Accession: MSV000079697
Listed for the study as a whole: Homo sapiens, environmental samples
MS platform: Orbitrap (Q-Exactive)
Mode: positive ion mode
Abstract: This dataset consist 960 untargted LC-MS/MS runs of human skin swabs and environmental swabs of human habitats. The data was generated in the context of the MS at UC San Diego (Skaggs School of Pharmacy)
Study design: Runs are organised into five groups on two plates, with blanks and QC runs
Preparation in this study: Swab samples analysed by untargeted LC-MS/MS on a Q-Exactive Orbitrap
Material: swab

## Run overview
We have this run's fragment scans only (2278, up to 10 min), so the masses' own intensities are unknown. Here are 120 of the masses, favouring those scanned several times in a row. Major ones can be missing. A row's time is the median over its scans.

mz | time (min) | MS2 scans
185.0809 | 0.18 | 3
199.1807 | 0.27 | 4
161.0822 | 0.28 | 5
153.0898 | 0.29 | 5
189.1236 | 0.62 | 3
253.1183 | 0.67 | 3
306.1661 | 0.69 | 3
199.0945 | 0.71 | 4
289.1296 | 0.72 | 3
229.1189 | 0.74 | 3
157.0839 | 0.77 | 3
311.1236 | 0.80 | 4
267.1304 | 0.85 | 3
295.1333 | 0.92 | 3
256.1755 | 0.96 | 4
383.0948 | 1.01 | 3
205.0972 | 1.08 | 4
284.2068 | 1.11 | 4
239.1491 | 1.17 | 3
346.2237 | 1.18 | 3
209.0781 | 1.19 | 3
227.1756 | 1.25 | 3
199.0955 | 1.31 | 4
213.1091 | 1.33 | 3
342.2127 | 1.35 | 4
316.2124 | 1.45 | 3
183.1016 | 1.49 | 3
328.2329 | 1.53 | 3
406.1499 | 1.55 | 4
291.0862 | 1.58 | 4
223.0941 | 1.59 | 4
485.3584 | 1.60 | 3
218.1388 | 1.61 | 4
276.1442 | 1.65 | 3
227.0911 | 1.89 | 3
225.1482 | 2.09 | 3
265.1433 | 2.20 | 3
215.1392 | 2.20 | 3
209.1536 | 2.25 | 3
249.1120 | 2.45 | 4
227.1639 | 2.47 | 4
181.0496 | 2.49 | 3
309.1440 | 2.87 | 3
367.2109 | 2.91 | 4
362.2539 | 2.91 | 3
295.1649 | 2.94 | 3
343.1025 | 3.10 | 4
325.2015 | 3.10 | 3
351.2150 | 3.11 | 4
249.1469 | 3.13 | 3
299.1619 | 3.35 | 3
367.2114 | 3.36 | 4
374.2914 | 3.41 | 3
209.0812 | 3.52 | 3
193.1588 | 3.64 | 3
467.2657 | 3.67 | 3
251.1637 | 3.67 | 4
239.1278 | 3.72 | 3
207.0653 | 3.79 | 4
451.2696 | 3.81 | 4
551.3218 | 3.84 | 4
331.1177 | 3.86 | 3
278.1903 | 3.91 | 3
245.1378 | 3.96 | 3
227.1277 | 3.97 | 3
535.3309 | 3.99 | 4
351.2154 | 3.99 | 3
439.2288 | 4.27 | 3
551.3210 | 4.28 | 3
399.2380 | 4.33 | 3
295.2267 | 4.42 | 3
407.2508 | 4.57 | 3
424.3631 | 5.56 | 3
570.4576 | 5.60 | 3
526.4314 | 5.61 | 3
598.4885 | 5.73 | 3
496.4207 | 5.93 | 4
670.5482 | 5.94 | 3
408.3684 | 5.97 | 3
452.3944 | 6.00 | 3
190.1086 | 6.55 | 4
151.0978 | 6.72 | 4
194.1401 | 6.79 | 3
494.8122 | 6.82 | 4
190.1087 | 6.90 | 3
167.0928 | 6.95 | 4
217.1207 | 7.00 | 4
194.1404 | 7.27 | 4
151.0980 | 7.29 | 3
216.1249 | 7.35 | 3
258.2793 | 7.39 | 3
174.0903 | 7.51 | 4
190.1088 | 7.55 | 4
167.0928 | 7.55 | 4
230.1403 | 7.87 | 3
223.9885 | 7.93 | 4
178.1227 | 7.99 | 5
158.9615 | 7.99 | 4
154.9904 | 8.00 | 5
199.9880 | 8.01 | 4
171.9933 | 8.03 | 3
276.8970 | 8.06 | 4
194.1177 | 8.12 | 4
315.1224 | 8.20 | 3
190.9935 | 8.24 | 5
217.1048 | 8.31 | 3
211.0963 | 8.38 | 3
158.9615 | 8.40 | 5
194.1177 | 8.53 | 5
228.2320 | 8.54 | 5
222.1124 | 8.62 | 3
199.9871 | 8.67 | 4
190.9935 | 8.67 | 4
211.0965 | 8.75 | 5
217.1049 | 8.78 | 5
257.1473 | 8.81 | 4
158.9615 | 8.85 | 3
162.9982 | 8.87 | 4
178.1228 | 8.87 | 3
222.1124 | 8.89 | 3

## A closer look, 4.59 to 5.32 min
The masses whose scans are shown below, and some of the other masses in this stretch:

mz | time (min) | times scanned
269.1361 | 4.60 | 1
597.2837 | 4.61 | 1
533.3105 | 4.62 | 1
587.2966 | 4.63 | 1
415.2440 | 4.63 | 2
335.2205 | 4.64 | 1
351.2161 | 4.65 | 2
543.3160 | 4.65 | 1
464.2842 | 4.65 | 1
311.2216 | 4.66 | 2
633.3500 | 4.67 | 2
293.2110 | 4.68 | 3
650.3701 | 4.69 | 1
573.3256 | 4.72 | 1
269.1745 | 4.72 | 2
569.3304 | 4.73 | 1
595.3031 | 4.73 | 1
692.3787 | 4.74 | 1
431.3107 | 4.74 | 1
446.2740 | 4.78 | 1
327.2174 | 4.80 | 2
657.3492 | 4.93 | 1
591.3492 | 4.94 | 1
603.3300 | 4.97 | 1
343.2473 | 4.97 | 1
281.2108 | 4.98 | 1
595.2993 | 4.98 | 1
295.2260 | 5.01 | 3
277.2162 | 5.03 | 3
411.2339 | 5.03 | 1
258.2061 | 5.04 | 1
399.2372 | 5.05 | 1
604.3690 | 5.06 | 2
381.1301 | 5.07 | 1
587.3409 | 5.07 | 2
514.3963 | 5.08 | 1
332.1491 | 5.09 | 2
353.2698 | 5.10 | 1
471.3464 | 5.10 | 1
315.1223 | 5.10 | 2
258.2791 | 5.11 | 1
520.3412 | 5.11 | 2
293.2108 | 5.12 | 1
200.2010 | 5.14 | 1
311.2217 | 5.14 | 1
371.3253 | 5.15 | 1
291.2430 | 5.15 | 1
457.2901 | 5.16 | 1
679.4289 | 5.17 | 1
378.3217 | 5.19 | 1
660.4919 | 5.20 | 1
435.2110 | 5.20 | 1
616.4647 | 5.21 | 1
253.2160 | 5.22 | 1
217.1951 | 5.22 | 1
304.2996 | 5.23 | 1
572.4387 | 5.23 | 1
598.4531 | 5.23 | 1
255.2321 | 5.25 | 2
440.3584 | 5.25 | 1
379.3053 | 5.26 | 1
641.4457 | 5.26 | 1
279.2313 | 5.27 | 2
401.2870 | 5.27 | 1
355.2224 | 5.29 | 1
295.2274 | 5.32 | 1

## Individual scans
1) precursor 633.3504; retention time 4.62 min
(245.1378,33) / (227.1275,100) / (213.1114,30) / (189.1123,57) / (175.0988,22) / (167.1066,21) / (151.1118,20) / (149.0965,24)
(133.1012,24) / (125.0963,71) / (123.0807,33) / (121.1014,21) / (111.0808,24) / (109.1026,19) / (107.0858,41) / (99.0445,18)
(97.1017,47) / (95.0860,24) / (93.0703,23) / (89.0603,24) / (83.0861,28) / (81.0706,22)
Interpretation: Low-mass fragments fit 149.0965 C10H13O+, 133.1012 C10H13+, 121.1014 C9H13+, 111.0808 C7H11O+, 107.0858 C8H11+, 99.0445 C5H7O2+, 97.1017 C7H13+, 95.0860 C7H11+, 93.0703 C7H9+, 89.0603 C4H9O2+, 83.0861 C6H11+, 81.0706 C6H9+. Possible markers: 89.0603 (polyethylene glycol unit). Candidate ion formulas, none certain: C31H53O13+, score 0.21.

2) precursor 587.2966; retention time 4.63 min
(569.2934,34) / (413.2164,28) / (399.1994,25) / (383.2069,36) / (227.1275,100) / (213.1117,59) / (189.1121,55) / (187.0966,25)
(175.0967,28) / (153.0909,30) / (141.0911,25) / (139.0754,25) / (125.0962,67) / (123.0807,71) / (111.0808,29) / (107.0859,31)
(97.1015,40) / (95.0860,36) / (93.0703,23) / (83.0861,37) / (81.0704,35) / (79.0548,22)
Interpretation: Low-mass fragments fit 111.0808 C7H11O+, 107.0859 C8H11+, 97.1015 C7H13+, 95.0860 C7H11+, 93.0703 C7H9+, 83.0861 C6H11+, 81.0704 C6H9+, 79.0548 C6H7+. Candidate ion formulas, none certain: C29H48O10P+, score 0.18.

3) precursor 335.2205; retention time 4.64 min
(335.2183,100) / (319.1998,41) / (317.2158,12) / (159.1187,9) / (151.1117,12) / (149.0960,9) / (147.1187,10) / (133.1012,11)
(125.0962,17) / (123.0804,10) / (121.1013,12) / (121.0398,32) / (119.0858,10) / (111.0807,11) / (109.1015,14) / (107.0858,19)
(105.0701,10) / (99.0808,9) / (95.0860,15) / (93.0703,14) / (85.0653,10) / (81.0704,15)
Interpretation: Low-mass fragments fit 133.1012 C10H13+, 121.1013 C9H13+, 119.0858 C9H11+, 111.0807 C7H11O+, 109.1015 C8H13+, 107.0858 C8H11+, 105.0701 C8H9+, 99.0808 C6H11O+, 95.0860 C7H11+, 93.0703 C7H9+, 85.0653 C5H9O+, 81.0704 C6H9+.

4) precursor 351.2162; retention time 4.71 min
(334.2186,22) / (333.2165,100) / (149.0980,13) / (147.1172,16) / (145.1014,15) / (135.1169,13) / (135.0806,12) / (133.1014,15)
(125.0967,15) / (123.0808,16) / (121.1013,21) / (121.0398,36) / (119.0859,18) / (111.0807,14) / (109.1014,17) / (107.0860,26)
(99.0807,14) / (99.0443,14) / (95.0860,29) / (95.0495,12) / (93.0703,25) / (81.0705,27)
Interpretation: Low-mass fragments fit 147.1172 C11H15+, 145.1014 C11H13+, 135.1169 C10H15+, 133.1014 C10H13+, 121.1013 C9H13+, 119.0859 C9H11+, 111.0807 C7H11O+, 109.1014 C8H13+, 107.0860 C8H11+, 99.0807 C6H11O+, 99.0443 C5H7O2+, 95.0860 C7H11+, 95.0495 C6H7O+, 93.0703 C7H9+, 81.0705 C6H9+.

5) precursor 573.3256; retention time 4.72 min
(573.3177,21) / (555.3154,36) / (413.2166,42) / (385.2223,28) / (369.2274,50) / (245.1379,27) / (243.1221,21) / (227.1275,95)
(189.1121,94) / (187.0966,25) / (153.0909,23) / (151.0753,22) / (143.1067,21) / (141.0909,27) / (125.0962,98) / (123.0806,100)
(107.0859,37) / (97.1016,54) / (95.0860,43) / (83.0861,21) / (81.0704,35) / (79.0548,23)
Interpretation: Mass differences fit H2O to 555.3154. Candidate ion formulas, none certain: C29H49O11+, score 0.67; C27H50NaO11+, score 0.11. Under C29H49O11+: peaks explained: 555.3154 C29H47O10+, 413.2166 C21H33O8+, 385.2223 C20H33O7+, 369.2274 C20H33O6+, 245.1379 C12H21O5+, 243.1221 C12H19O5+, 227.1275 C12H19O4+, 189.1121 C9H17O4+, 187.0966 C9H15O4+, 153.0909 C9H13O2+, 151.0753 C9H11O2+, 143.1067 C8H15O2+, 141.0909 C8H13O2+, 107.0859 C8H11+, 97.1016 C7H13+, 95.0860 C7H11+, 83.0861 C6H11+, 81.0704 C6H9+, 79.0548 C6H7+.

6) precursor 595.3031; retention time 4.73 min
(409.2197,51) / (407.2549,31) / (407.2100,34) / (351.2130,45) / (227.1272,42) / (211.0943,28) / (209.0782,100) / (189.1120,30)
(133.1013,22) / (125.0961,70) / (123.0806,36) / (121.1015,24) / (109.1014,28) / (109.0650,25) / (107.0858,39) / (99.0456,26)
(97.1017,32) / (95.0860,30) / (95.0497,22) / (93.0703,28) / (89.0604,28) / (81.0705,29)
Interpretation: Low-mass fragments fit 133.1013 C10H13+, 121.1015 C9H13+, 109.1014 C8H13+, 109.0650 C7H9O+, 107.0858 C8H11+, 97.1017 C7H13+, 95.0860 C7H11+, 95.0497 C6H7O+, 93.0703 C7H9+, 89.0604 C4H9O2+, 81.0705 C6H9+. Possible markers: 89.0604 (polyethylene glycol unit).

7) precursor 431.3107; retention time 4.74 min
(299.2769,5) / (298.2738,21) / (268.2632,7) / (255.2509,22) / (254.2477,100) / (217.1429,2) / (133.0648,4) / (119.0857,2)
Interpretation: Ion C22H43N2O6+, likely [M+H]+ of C22H42N2O6; structure open. A better scan would help confirm this.
Peak assignments:
m/z 133.0648 C9H9O+
m/z 254.2477 C16H32NO+
m/z 268.2632 C17H34NO+
m/z 298.2738 C18H36NO2+
Possible structures for C22H42N2O6 [M+H]+ (probability):
CCCCCCCCCCCCCC(=O)N(CCO)CCN(CC(=O)O)CC(=O)O: 33%
not listed: 67%

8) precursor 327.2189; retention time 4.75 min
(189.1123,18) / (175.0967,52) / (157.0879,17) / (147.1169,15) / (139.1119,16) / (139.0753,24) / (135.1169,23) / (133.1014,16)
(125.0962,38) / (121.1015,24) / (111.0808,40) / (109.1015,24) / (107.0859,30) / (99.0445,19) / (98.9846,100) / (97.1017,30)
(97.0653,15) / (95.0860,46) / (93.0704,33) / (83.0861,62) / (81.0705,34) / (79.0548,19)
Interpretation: Low-mass fragments fit 147.1169 C11H15+, 135.1169 C10H15+, 133.1014 C10H13+, 121.1015 C9H13+, 111.0808 C7H11O+, 109.1015 C8H13+, 107.0859 C8H11+, 99.0445 C5H7O2+, 97.1017 C7H13+, 97.0653 C6H9O+, 95.0860 C7H11+, 93.0704 C7H9+, 83.0861 C6H11+, 81.0705 C6H9+, 79.0548 C6H7+.

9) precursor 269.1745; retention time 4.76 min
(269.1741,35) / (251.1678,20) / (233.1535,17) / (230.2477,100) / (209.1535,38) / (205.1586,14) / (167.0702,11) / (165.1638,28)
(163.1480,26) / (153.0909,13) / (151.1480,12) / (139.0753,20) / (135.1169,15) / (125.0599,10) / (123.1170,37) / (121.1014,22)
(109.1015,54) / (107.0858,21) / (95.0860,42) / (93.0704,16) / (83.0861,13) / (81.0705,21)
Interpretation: The ion is C15H25O4+.
Peak assignments:
m/z 81.0705 C6H9+
m/z 83.0861 C6H11+
m/z 93.0704 C7H9+
m/z 95.0860 C7H11+
m/z 107.0858 C8H11+
m/z 109.1015 C8H13+
m/z 121.1014 C9H13+
m/z 123.1170 C9H15+
m/z 125.0599 C7H9O2+
m/z 135.1169 C10H15+
m/z 139.0753 C8H11O2+
m/z 151.1480 C11H19+
m/z 153.0909 C9H13O2+
m/z 163.1480 C12H19+
m/z 165.1638 C12H21+
m/z 167.0702 C9H11O3+
m/z 205.1586 C14H21O+ loss of CH2O2 + H2O
m/z 209.1535 C13H21O2+ loss of C2H4O2
m/z 233.1535 C15H21O2+ loss of 2 H2O
m/z 269.1741 precursor

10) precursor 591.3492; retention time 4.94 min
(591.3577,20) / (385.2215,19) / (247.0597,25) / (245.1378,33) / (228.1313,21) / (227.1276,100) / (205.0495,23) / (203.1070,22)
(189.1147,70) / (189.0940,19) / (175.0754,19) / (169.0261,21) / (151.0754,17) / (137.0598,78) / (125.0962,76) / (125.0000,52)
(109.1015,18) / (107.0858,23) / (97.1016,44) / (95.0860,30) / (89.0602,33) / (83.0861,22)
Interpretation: Ion C26H56O12P+, likely [M+H]+ of C26H55O12P; structure open. A better scan would help confirm this.
Peak assignments:
m/z 83.0861 C6H11+
m/z 89.0602 C4H9O2+
m/z 95.0860 C7H11+
m/z 97.1016 C7H13+
m/z 107.0858 C8H11+
m/z 109.1015 C8H13+
m/z 125.0000 C2H6O4P+
m/z 137.0598 C8H9O2+
m/z 151.0754 C9H11O2+
m/z 169.0261 C4H10O5P+
m/z 175.0754 C11H11O2+
m/z 203.1070 C13H15O2+
m/z 205.0495 C11H9O4+
m/z 227.1276 C12H19O4+
m/z 245.1378 C12H21O5+
m/z 247.0597 C13H11O5+
m/z 591.3577 precursor
Possible structures for C26H55O12P [M+H]+ (probability):
CCCCCCCCCCOCCOCCOCCOCCOCCOCCOCCOCCOP(=O)(O)O (in silico): 11%
not listed: 89%

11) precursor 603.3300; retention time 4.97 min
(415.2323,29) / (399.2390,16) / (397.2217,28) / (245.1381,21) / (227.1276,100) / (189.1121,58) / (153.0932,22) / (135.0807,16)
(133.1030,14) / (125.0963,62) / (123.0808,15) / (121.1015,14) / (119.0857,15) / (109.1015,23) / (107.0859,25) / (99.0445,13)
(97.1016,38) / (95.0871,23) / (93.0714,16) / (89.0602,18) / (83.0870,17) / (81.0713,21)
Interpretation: Low-mass fragments fit 135.0807 C9H11O+, 121.1015 C9H13+, 119.0857 C9H11+, 109.1015 C8H13+, 107.0859 C8H11+, 99.0445 C5H7O2+, 97.1016 C7H13+, 89.0602 C4H9O2+. Possible markers: 89.0602 (polyethylene glycol unit).

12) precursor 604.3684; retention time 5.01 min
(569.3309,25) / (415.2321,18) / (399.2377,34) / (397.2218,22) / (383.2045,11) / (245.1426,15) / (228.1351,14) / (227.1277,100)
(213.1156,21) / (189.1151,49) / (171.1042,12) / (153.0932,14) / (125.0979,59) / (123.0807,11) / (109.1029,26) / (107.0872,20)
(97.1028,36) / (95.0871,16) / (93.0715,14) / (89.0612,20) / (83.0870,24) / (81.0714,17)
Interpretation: The ion is C30H54NO11+.
Peak assignments:
m/z 171.1042 C12H13N+•
m/z 189.1151 C12H15NO+•
m/z 213.1156 C14H15NO+•
m/z 227.1277 C12H19O4+
m/z 245.1426 C15H19NO2+•
m/z 397.2218 C21H33O7+
m/z 399.2377 C21H35O7+
m/z 415.2321 C21H35O8+
m/z 569.3309 C30H49O10+ loss of H2O + NH3

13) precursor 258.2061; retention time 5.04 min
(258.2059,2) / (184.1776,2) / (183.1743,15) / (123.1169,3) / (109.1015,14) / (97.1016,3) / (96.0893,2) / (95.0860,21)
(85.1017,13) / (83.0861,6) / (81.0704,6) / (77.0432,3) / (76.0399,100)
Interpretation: Tentative: N-Lauroylglycine (C14H27NO3, [M+H]+), C(CCCC)CCCCCCC(=O)NCC(=O)O, or a close isomer. Chain, branch and double-bond positions are not determined.
Peak assignments:
m/z 76.0399 C2H6NO2+
m/z 81.0704 C6H9+
m/z 83.0861 C6H11+
m/z 85.1017 C6H13+
m/z 95.0860 C7H11+
m/z 97.1016 C7H13+
m/z 109.1015 C8H13+
m/z 123.1169 C9H15+
m/z 183.1743 C12H23O+ loss of C2H5NO2
m/z 258.2059 precursor

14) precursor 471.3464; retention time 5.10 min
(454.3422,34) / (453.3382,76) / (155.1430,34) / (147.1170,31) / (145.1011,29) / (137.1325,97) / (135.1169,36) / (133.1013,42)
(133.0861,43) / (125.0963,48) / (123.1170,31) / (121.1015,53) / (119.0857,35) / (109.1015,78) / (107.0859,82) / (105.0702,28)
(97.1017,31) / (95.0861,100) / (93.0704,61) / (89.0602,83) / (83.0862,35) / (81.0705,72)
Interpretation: Tentative: 11-Keto-beta-boswellic acid (C30H46O4, [M+H]+), CC1CCC2(C)CCC3(C)C(=CC(=O)C4C5(C)CCC(O)C(C)(C(=O)O)C5CCC43C)C2C1C, or a close isomer. Could also be Enoxolone (CC1(C(=O)O)CCC2(C)CCC3(C)C(=C2C1)CC(=O)C1C2(C)CCC(O)C(C)(C)C2CCC13C).
Peak assignments:
m/z 81.0705 C6H9+
m/z 83.0862 C6H11+
m/z 93.0704 C7H9+
m/z 95.0861 C7H11+
m/z 105.0702 C8H9+
m/z 107.0859 C8H11+
m/z 109.1015 C8H13+
m/z 119.0857 C9H11+
m/z 121.1015 C9H13+
m/z 123.1170 C9H15+
m/z 133.1013 C10H13+
m/z 135.1169 C10H15+
m/z 137.1325 C10H17+
m/z 145.1011 C11H13+
m/z 147.1170 C11H15+
m/z 453.3382 C30H45O3+ loss of H2O

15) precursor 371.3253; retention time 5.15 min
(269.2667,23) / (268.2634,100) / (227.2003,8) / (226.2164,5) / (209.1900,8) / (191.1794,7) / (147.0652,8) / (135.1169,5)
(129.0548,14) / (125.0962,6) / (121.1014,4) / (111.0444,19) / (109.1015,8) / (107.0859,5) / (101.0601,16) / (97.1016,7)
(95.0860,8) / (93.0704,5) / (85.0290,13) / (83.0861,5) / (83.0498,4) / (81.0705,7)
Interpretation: The ion is C21H43N2O3+.
Peak assignments:
m/z 81.0705 C6H9+
m/z 83.0861 C6H11+
m/z 85.0290 C4H5O2+
m/z 93.0704 C7H9+
m/z 95.0860 C7H11+
m/z 97.1016 C7H13+
m/z 101.0601 C5H9O2+
m/z 107.0859 C8H11+
m/z 109.1015 C8H13+
m/z 111.0444 C6H7O2+
m/z 121.1014 C9H13+
m/z 129.0548 C6H9O3+
m/z 135.1169 C10H15+
m/z 191.1794 C14H23+
m/z 209.1900 C14H25O+
m/z 226.2164 C14H28NO+
m/z 227.2003 C14H27O2+
m/z 268.2634 C17H34NO+

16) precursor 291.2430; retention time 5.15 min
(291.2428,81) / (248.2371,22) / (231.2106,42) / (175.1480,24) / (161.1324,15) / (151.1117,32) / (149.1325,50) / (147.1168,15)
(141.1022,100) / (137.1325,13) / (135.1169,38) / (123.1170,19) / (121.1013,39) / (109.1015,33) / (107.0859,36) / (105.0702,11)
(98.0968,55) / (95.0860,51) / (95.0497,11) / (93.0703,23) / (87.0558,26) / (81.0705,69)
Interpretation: Tentative composition C18H31N2O+.
Peak assignments:
m/z 81.0705 C6H9+
m/z 87.0558 C3H7N2O+
m/z 93.0703 C7H9+
m/z 95.0497 C6H7O+
m/z 95.0860 C7H11+
m/z 98.0968 C6H12N+
m/z 105.0702 C8H9+
m/z 107.0859 C8H11+
m/z 109.1015 C8H13+
m/z 121.1013 C9H13+
m/z 123.1170 C9H15+
m/z 135.1169 C10H15+
m/z 137.1325 C10H17+
m/z 141.1022 C7H13N2O+
m/z 147.1168 C11H15+
m/z 149.1325 C11H17+
m/z 151.1117 C10H15O+
m/z 161.1324 C12H17+
m/z 175.1480 C13H19+
m/z 231.2106 C17H27+ loss of CH4N2O
m/z 248.2371 C17H30N+ loss of HNCO
m/z 291.2428 precursor

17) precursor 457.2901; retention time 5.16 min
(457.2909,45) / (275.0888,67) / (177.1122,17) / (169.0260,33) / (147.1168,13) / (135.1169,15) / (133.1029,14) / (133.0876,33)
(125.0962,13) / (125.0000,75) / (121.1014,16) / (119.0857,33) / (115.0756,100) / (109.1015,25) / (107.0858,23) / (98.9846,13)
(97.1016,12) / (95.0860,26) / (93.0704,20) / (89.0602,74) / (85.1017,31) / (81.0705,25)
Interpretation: Low-mass fragments fit 147.1168 C11H15+, 135.1169 C10H15+, 121.1014 C9H13+, 119.0857 C9H11+, 115.0756 C6H11O2+, 109.1015 C8H13+, 107.0858 C8H11+, 97.1016 C7H13+, 95.0860 C7H11+, 93.0704 C7H9+, 89.0602 C4H9O2+, 85.1017 C6H13+, 81.0705 C6H9+. Possible markers: 89.0602 (polyethylene glycol unit).

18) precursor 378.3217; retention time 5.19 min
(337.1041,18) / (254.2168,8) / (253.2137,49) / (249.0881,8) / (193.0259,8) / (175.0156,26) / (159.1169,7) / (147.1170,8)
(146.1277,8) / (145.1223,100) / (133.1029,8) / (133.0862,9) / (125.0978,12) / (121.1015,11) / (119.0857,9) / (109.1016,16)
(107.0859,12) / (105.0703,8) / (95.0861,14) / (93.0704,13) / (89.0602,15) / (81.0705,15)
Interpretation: Tentative composition C20H44NO5+.
Peak assignments:
m/z 81.0705 C6H9+
m/z 93.0704 C7H9+
m/z 95.0861 C7H11+
m/z 105.0703 C8H9+
m/z 107.0859 C8H11+
m/z 109.1016 C8H13+
m/z 119.0857 C9H11+
m/z 121.1015 C9H13+
m/z 145.1223 C8H17O2+
m/z 147.1170 C11H15+
m/z 159.1169 C12H15+

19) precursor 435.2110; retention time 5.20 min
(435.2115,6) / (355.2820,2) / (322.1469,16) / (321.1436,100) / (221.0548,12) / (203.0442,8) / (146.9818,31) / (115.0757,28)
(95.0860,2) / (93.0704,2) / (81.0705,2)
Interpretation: Ion C18H37NaO8P+, likely [M+Na]+ of C18H37O8P; structure open.
Peak assignments:
m/z 115.0757 C6H11O2+
m/z 146.9818 C2H5NaO4P+
m/z 203.0442 C6H13NaO4P+
m/z 221.0548 C6H15NaO5P+
m/z 321.1436 C12H27NaO6P+
m/z 435.2115 precursor
Possible structures for C18H37O8P [M+Na]+ (probability):
bis(2-butoxyethyl) 2-(4-oxobutoxy)ethyl phosphate, CCCCOCCOP(=O)(OCCOCCCC)OCCOCCCC=O: 11%
CCCCOCCOP(=O)(OCCOCCCC)OCCOC(=O)CCC (in silico): 8%
CCCCOCCOP(=O)(OCCOCCCC)OCCOC(=O)C(C)C (in silico): 3%
not listed: 78%

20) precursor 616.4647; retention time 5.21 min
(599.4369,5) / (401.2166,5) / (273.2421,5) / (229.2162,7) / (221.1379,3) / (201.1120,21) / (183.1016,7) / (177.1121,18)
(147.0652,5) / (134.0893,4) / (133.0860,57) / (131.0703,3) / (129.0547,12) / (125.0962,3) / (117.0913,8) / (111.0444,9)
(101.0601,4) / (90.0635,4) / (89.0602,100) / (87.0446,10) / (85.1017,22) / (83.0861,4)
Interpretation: Ion C30H66NO11+, likely [M+NH4]+ of C30H62O11; structure open.
Peak assignments:
m/z 85.1017 C6H13+
m/z 87.0446 C4H7O2+
m/z 89.0602 C4H9O2+
m/z 111.0444 C6H7O2+
m/z 117.0913 C6H13O2+
m/z 129.0547 C6H9O3+
m/z 133.0860 C6H13O3+
m/z 147.0652 C6H11O4+
m/z 177.1121 C8H17O4+
m/z 183.1016 C10H15O3+
m/z 201.1120 C10H17O4+
m/z 229.2162 C14H29O2+
m/z 273.2421 C16H33O3+
m/z 599.4369 C30H63O11+ loss of NH3
Possible structures for C30H62O11 [M+NH4]+ (probability):
CCCCCCCCCCOCCOCCOCCOCCOCCOCCOCCOCCOCCOCCO: 46%
not listed: 54%

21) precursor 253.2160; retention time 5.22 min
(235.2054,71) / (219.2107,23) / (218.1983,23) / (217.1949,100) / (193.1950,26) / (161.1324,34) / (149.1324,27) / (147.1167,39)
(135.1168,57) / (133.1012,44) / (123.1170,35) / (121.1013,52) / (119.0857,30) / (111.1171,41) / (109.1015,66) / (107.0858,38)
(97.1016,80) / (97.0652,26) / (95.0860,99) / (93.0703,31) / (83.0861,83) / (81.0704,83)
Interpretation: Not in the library, but it fragments like FA 18:2 offset by -28.0313 = -C2H4. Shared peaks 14, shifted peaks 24. That gives C16H28O2 ([M+H]+). Most simply C2H4 fewer (chain two carbons shorter), position undetermined. The formula is firmer than the structure.
Peak assignments:
m/z 81.0704 C6H9+
m/z 83.0861 C6H11+
m/z 93.0703 C7H9+
m/z 95.0860 C7H11+
m/z 97.0652 C6H9O+
m/z 97.1016 C7H13+
m/z 107.0858 C8H11+
m/z 109.1015 C8H13+
m/z 111.1171 C8H15+
m/z 119.0857 C9H11+
m/z 121.1013 C9H13+
m/z 123.1170 C9H15+
m/z 133.1012 C10H13+
m/z 135.1168 C10H15+
m/z 149.1324 C11H17+
m/z 193.1950 C14H25+ loss of C2H4O2
m/z 217.1949 C16H25+ loss of 2 H2O
m/z 235.2054 C16H27O+ loss of H2O

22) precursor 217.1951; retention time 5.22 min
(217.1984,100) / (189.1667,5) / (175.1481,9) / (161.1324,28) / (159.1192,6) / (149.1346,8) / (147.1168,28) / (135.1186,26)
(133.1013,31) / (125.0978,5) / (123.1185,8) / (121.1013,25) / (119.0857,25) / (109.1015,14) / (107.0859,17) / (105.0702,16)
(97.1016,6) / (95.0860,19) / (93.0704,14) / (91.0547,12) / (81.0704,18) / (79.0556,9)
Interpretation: Elutes with scan 21, and together they fit one molecule, C16H28O2, as [M+H]+ there and [M+H-2H2O]+ here. Going by this scan only: Mass differences fit C3H6 to 175.1481, C4H8 to 161.1324. Candidate ion formulas, none certain: C16H25+, score 0.71. Under C16H25+: assigned product ions: 175.1481 C13H19+, 161.1324 C12H17+, 147.1168 C11H15+, 133.1013 C10H13+, 121.1013 C9H13+, 119.0857 C9H11+, 109.1015 C8H13+, 107.0859 C8H11+, 105.0702 C8H9+, 97.1016 C7H13+, 95.0860 C7H11+, 93.0704 C7H9+, 91.0547 C7H7+, 81.0704 C6H9+.

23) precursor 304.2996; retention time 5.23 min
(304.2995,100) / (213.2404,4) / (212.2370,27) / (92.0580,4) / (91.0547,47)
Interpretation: The ion is C21H38N+. Class: Benzene and substituted derivatives.
Peak assignments:
m/z 91.0547 C7H7+
m/z 212.2370 C14H30N+ loss of C7H8
m/z 304.2995 precursor

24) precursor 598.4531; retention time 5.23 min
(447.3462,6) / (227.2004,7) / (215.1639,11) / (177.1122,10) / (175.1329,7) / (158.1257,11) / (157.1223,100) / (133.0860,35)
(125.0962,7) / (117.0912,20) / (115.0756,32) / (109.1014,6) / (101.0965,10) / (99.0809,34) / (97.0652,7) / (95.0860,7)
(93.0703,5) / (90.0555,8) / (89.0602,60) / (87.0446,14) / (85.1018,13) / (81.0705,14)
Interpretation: The ion is C30H64NO10+. Another ion of the same compound would help confirm this.
Peak assignments:
m/z 81.0705 C6H9+
m/z 85.1018 C6H13+
m/z 87.0446 C4H7O2+
m/z 89.0602 C4H9O2+
m/z 90.0555 C3H8NO2+
m/z 93.0703 C7H9+
m/z 95.0860 C7H11+
m/z 97.0652 C6H9O+
m/z 99.0809 C6H11O+
m/z 101.0965 C6H13O+
m/z 109.1014 C8H13+
m/z 115.0756 C6H11O2+
m/z 117.0912 C6H13O2+
m/z 133.0860 C6H13O3+
m/z 157.1223 C9H17O2+
m/z 175.1329 C9H19O3+
m/z 177.1122 C8H17O4+
m/z 215.1639 C12H23O3+
m/z 227.2004 C14H27O2+

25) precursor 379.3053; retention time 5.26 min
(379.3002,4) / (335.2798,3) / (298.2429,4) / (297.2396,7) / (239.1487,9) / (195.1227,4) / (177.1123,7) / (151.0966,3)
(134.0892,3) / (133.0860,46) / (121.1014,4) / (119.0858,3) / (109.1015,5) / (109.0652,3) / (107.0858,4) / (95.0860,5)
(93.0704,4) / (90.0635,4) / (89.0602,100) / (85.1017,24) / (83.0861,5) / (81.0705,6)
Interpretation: The ion is C20H43O6+.
Peak assignments:
m/z 81.0705 C6H9+
m/z 83.0861 C6H11+
m/z 85.1017 C6H13+
m/z 89.0602 C4H9O2+
m/z 93.0704 C7H9+
m/z 95.0860 C7H11+
m/z 109.1015 C8H13+
m/z 133.0860 C6H13O3+
m/z 177.1123 C8H17O4+
m/z 195.1227 C8H19O5+
m/z 239.1487 C10H23O6+

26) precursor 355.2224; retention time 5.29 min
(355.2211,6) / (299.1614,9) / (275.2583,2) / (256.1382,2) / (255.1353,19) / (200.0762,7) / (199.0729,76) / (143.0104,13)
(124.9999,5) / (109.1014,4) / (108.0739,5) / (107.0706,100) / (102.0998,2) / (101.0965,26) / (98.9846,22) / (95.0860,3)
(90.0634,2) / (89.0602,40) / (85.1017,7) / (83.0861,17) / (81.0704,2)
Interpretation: Low-mass fragments fit 107.0706 C4H11O3+, 101.0965 C6H13O+, 89.0602 C4H9O2+, 85.1017 C6H13+, 83.0861 C6H11+. Possible markers: 89.0602 (polyethylene glycol unit).

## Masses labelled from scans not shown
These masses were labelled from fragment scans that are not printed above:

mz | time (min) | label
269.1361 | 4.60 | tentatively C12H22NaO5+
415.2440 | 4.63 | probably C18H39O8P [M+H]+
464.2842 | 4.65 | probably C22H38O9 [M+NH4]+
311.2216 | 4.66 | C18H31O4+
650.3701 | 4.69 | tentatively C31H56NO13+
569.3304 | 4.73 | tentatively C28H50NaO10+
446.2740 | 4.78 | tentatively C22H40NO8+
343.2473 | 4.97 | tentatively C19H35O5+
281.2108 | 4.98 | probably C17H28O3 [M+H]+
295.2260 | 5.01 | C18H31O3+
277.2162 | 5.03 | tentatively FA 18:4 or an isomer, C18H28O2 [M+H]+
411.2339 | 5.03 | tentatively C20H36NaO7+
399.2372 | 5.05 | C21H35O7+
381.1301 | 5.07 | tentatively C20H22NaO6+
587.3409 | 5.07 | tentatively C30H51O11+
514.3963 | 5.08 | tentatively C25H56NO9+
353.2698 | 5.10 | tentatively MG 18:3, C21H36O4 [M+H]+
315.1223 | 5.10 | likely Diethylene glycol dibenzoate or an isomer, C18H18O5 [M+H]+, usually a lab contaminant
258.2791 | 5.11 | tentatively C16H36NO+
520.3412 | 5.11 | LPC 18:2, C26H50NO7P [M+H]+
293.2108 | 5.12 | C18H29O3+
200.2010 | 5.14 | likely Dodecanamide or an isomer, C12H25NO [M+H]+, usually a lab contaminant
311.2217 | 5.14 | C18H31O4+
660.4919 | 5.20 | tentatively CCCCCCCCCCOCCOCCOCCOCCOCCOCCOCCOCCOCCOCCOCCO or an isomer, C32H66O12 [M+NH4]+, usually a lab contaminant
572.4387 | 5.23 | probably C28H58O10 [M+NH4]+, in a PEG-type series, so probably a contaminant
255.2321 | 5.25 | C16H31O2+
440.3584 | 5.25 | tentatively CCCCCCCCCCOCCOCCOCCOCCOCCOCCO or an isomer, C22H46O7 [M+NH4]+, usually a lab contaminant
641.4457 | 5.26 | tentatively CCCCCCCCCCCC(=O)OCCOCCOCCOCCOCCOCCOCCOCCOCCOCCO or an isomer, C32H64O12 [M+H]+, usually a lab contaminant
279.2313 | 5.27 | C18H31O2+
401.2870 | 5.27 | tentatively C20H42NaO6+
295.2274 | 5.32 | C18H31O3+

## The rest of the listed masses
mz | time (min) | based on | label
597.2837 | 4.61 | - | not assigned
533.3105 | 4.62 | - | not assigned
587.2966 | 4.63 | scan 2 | not assigned
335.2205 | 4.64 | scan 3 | not assigned
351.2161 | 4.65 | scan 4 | not assigned
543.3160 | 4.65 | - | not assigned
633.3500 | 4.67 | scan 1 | not assigned
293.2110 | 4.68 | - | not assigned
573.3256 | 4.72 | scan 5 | not assigned
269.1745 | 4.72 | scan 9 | C15H25O4+
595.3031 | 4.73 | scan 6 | not assigned
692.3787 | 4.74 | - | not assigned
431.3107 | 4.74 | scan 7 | probably C22H42N2O6 [M+H]+
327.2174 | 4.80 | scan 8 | not assigned
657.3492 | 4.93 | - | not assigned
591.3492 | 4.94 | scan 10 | probably C26H55O12P [M+H]+
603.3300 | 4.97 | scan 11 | not assigned
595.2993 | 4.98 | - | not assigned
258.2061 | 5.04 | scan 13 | tentatively N-Lauroylglycine or an isomer, C14H27NO3 [M+H]+
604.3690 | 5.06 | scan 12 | C30H54NO11+
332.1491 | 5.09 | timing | probably [M+NH4]+ of the molecule that gives 315.1223 (likely Diethylene glycol dibenzoate or an isomer), usually a lab contaminant
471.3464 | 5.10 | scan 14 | tentatively 11-Keto-beta-boswellic acid or an isomer, C30H46O4 [M+H]+
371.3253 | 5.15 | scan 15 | C21H43N2O3+
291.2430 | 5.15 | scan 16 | tentatively C18H31N2O+
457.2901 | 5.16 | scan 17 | not assigned
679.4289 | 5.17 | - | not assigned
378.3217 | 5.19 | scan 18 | tentatively C20H44NO5+
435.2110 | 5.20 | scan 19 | probably C18H37O8P [M+Na]+
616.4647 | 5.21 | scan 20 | probably C30H62O11 [M+NH4]+, in a PEG-type series, so probably a contaminant
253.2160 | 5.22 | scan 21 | probably C16H28O2 [M+H]+
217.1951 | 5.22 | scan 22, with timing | probably [M+H-2H2O]+ of the molecule that gives 253.2160 (C16H28O2)
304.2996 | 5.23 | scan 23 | C21H38N+
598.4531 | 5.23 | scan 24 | probably C30H64NO10+
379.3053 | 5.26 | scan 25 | C20H43O6+
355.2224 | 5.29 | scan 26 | not assigned

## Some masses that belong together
- At 5.10 min, 2 masses probably come from one molecule, likely Diethylene glycol dibenzoate or an isomer (C18H18O5), usually a lab contaminant: 315.1223 [M+H]+ and 332.1491 [M+NH4]+.
- At 5.22 min, 2 masses probably come from one molecule, C16H28O2: 253.2160 [M+H]+ and 217.1951 [M+H-2H2O]+.